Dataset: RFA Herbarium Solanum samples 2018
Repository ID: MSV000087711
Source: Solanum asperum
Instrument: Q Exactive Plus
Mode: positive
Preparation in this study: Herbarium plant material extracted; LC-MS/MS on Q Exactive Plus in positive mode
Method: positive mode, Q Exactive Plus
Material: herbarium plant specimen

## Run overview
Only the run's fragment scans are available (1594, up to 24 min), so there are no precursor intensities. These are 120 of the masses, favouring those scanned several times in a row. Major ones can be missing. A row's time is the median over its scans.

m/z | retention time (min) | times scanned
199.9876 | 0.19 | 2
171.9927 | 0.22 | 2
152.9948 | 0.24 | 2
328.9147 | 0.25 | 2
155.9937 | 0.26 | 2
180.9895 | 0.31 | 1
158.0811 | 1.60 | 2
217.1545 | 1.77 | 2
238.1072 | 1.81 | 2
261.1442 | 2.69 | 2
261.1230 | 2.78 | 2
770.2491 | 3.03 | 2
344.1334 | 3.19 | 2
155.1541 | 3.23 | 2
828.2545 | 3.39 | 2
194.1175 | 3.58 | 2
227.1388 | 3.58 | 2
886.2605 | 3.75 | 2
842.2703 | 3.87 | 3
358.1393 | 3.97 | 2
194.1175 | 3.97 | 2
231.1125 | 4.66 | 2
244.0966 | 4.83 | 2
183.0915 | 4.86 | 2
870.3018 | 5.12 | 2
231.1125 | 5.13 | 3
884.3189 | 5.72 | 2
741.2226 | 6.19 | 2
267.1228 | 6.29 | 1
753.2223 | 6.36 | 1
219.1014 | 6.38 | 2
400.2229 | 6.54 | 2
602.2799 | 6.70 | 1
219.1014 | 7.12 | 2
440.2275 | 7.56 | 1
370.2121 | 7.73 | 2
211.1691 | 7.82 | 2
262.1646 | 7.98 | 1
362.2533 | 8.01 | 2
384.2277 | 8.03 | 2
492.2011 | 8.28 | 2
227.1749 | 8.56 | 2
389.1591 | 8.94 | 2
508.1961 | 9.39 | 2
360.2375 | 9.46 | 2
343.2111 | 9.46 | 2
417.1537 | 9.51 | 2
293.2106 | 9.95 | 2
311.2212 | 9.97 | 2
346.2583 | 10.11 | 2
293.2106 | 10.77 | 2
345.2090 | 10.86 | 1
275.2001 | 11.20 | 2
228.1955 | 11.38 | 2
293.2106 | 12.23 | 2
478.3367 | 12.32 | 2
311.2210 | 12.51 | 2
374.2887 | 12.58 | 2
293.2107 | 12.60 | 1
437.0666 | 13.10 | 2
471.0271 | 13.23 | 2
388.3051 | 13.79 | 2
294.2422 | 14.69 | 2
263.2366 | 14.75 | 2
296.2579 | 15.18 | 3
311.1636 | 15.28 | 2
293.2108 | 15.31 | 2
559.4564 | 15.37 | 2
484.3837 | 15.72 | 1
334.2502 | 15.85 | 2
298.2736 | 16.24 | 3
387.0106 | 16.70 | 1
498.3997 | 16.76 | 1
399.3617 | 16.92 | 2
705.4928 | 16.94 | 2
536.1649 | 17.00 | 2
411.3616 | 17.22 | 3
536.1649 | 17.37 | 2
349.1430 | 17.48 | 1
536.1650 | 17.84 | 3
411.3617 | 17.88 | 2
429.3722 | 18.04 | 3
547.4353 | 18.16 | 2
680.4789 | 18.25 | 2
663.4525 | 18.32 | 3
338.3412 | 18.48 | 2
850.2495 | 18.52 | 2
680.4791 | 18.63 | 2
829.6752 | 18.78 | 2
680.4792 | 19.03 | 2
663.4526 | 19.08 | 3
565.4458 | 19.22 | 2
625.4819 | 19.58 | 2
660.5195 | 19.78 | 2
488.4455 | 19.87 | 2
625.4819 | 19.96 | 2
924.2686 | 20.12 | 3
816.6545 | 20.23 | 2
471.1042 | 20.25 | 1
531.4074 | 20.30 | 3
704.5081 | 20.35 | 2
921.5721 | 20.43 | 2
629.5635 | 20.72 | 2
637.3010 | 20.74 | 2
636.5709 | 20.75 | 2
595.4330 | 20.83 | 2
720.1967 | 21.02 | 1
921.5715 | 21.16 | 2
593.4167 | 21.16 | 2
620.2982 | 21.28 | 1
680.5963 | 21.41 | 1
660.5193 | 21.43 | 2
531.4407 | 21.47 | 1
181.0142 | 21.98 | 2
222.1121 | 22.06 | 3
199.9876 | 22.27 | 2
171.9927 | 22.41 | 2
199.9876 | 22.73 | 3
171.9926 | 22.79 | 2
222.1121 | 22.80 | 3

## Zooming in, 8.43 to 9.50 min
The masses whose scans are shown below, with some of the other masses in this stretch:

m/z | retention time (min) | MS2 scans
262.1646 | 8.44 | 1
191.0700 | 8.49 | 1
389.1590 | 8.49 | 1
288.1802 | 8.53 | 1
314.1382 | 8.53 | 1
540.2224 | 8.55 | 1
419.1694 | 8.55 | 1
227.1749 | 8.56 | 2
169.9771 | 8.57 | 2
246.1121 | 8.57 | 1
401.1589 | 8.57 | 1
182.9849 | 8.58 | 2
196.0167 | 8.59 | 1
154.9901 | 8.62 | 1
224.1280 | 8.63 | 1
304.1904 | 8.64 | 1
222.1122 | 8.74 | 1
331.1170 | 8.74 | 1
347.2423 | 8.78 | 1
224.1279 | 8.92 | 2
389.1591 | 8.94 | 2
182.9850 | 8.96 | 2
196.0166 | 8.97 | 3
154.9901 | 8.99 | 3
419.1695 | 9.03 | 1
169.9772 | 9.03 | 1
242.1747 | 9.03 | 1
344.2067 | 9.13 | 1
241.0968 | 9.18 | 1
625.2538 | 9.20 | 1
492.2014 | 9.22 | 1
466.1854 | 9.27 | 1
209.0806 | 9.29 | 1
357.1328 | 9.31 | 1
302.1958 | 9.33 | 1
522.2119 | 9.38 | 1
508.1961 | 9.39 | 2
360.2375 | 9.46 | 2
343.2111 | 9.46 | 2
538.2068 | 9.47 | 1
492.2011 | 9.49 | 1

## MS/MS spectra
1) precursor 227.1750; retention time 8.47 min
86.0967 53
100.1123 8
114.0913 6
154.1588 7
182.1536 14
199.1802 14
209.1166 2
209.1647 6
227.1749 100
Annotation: The ion is C12H23N2O2+.
Peak assignments:
- 227.1749: precursor
- 209.1647: C12H21N2O+ (loss of H2O)
- 199.1802: C11H23N2O+ (loss of CO)
- 182.1536: C11H20NO+ (loss of CH3NO)
- 154.1588: C10H20N+ (loss of C2H3NO2)
- 114.0913: C6H12NO+
- 100.1123: C6H14N+
- 86.0967: C5H12N+

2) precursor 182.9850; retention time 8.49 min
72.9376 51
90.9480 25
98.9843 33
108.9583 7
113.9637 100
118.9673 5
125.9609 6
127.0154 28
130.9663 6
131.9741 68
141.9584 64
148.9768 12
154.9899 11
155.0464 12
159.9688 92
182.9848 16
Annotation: Likely iron adduct ion: FeC5H7N2O2+.

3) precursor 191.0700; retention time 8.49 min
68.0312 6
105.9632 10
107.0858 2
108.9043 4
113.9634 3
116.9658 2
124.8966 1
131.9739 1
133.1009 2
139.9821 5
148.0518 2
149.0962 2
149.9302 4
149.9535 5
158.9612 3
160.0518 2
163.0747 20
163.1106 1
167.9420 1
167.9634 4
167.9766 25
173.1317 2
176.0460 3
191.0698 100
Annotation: The ion is C11H11O3+.

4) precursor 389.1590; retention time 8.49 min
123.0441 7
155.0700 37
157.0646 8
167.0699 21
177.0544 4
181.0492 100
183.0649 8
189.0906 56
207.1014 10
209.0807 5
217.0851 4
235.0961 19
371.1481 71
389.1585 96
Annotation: The ion is C21H25O7+.
Peak assignments:
- 389.1585: precursor
- 371.1481: C21H23O6+ (loss of H2O)
- 235.0961: C13H15O4+
- 217.0851: C13H13O3+
- 209.0807: C11H13O4+
- 207.1014: C12H15O3+
- 189.0906: C12H13O2+
- 183.0649: C9H11O4+
- 181.0492: C9H9O4+
- 177.0544: C10H9O3+
- 167.0699: C9H11O3+
- 157.0646: C11H9O+
- 155.0700: C8H11O3+
- 123.0441: C7H7O2+

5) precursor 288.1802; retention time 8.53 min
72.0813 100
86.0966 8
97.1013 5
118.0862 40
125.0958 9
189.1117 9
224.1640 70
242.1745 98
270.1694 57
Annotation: Likely formula C14H25NO5 ([M+H]+, ion C14H26NO5+).
Structure candidates for C14H25NO5 [M+H]+, most likely first:
- CC(C)C(NC(=O)CCCCCCCC(=O)O)C(=O)O (in silico) (0.19)
- not listed (0.81)
Peak assignments:
- 270.1694: C14H24NO4+ (loss of H2O)
- 242.1745: C13H24NO3+ (loss of CH2O2)
- 224.1640: C13H22NO2+ (loss of CH2O2 + H2O)
- 189.1117: C9H17O4+ (loss of C5H9NO)
- 125.0958: C8H13O+
- 118.0862: C5H12NO2+
- 97.1013: C7H13+
- 86.0966: C5H12N+
- 72.0813: C4H10N+

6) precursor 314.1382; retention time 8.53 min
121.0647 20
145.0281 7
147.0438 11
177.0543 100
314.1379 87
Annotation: The ion is C18H20NO4+.
Peak assignments:
- 314.1379: precursor
- 177.0543: C10H9O3+
- 147.0438: C9H7O2+
- 145.0281: C9H5O2+
- 121.0647: C8H9O+

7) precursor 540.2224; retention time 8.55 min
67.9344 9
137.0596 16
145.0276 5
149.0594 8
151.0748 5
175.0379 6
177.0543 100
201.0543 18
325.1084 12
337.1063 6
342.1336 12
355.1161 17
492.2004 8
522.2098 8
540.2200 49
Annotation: Tentative composition C29H34NO9+.
Peak assignments:
- 540.2200: precursor
- 492.2004: C28H30NO7+ (loss of CH4O2)
- 342.1336: C19H20NO5+
- 337.1063: C20H17O5+
- 201.0543: C12H9O3+
- 177.0543: C10H9O3+
- 175.0379: C10H7O3+
- 151.0748: C9H11O2+
- 149.0594: C9H9O2+
- 145.0276: C9H5O2+
- 137.0596: C8H9O2+

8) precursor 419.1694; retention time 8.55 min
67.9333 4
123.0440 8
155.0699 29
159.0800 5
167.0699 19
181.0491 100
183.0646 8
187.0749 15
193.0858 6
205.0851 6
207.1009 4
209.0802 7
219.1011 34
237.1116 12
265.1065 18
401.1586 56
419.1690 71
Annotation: Likely formula C22H26O8 ([M+H]+, ion C22H27O8+).
Structure candidates for C22H26O8 [M+H]+, most likely first:
- syringaresinol, COc1cc(C2OCC3C(c4cc(OC)c(O)c(OC)c4)OCC23)cc(OC)c1O (0.08)
- COc1cc(C(=O)C2COC(c3cc(OC)c(O)c(OC)c3)C2C)cc(OC)c1O (in silico) (0.04)
- not listed (0.88)
Peak assignments:
- 419.1690: precursor
- 401.1586: C22H25O7+ (loss of H2O)
- 265.1065: C14H17O5+
- 237.1116: C13H17O4+
- 219.1011: C13H15O3+
- 209.0802: C11H13O4+
- 207.1009: C12H15O3+
- 205.0851: C12H13O3+
- 193.0858: C11H13O3+
- 187.0749: C12H11O2+
- 183.0646: C9H11O4+
- 181.0491: C9H9O4+
- 167.0699: C9H11O3+
- 159.0800: C11H11O+
- 155.0699: C8H11O3+
- 123.0440: C7H7O2+

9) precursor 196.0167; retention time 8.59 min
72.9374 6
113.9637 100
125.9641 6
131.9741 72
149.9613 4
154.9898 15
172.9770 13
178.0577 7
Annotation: Likely inorganic or metal-containing ion.

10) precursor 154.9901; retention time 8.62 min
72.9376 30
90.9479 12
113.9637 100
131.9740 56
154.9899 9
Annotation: Likely inorganic or metal-containing ion.

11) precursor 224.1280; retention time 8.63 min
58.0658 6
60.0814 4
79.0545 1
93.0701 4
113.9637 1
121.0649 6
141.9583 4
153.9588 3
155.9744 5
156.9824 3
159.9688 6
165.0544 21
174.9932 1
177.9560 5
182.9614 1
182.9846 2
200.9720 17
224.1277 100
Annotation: Tentative composition C12H18NO3+.

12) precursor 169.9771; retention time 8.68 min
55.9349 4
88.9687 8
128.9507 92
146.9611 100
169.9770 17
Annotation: Likely inorganic or metal-containing ion.

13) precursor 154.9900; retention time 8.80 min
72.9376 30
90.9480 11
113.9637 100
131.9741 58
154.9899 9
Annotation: Likely inorganic or metal-containing ion.

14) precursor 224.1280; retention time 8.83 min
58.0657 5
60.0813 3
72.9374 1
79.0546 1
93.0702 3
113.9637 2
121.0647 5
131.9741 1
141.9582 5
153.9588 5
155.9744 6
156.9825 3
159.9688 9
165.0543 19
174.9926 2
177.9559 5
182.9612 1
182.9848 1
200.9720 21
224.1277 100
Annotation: Tentative composition C12H18NO3+.

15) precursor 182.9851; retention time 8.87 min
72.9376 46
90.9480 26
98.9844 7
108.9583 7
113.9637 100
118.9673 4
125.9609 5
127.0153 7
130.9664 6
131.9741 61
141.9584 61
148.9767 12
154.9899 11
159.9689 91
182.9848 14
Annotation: Likely inorganic or metal-containing ion.

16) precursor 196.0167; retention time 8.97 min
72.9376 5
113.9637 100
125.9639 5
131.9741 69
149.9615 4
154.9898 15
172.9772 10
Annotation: Likely inorganic or metal-containing ion.

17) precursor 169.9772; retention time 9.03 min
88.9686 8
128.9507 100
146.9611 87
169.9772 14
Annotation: Likely inorganic or metal-containing ion.

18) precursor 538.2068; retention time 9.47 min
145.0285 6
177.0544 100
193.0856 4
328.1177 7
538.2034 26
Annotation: Tentative composition C29H32NO9+.
Peak assignments:
- 538.2034: precursor
- 328.1177: C18H18NO5+
- 193.0856: C11H13O3+
- 177.0544: C10H9O3+
- 145.0285: C9H5O2+

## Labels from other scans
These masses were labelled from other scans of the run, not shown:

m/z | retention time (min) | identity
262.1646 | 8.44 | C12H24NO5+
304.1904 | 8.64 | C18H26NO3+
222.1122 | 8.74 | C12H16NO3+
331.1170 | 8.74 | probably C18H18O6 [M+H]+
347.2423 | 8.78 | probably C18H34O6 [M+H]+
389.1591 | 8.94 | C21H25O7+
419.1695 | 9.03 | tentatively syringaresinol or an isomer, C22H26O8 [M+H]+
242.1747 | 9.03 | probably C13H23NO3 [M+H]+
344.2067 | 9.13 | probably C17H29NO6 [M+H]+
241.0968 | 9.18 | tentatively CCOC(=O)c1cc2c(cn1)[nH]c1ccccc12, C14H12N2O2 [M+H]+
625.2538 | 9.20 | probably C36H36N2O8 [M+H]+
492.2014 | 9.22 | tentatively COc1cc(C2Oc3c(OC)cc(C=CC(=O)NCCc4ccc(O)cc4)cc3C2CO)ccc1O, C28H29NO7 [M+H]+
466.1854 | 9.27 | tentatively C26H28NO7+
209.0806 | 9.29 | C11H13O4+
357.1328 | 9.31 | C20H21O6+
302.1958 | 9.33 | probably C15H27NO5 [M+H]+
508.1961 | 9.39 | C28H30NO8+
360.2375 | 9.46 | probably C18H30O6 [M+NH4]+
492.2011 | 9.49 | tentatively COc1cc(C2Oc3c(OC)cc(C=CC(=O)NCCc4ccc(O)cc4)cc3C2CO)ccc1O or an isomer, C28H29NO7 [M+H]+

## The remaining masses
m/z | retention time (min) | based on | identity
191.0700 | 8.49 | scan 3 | probably C11H11O3+
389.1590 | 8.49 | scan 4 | C21H25O7+
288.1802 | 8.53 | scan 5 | probably C14H25NO5 [M+H]+
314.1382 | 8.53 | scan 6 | C18H20NO4+
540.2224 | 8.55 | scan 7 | tentatively C29H34NO9+
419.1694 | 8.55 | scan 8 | probably C22H26O8 [M+H]+
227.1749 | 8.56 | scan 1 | C12H23N2O2+
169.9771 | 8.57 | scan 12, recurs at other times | probably an inorganic or metal-containing ion (perhaps background, or a peak's tail)
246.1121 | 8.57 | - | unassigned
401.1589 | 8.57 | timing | probably [M+H-H2O]+ of the molecule that gives 419.1694 (C22H26O8)
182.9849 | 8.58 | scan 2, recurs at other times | probably an iron adduct ion (perhaps background, or a peak's tail)
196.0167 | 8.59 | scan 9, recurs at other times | probably an inorganic or metal-containing ion (perhaps background, or a peak's tail)
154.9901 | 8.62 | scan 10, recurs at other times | probably an inorganic or metal-containing ion (perhaps background, or a peak's tail)
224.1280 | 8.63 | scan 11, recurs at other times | tentatively C12H18NO3+ (perhaps background, or a peak's tail)
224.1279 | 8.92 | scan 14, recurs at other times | tentatively C12H18NO3+ (perhaps background, or a peak's tail)
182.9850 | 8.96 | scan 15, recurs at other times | probably an inorganic or metal-containing ion (perhaps background, or a peak's tail)
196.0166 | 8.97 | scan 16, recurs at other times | probably an inorganic or metal-containing ion (perhaps background, or a peak's tail)
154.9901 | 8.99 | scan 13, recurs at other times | probably an inorganic or metal-containing ion (perhaps background, or a peak's tail)
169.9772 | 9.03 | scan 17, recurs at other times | probably an inorganic or metal-containing ion (perhaps background, or a peak's tail)
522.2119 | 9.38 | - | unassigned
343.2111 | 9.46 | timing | probably [M+H]+ of the molecule that gives 360.2375 (C18H30O6)
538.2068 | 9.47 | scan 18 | tentatively C29H32NO9+

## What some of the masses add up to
- At 8.55 min, 2 masses probably come from one molecule, C22H26O8: 419.1694 [M+H]+ and 401.1589 [M+H-H2O]+.
- At 9.46 min, 2 masses probably come from one molecule, C18H30O6: 360.2375 [M+NH4]+ and 343.2111 [M+H]+.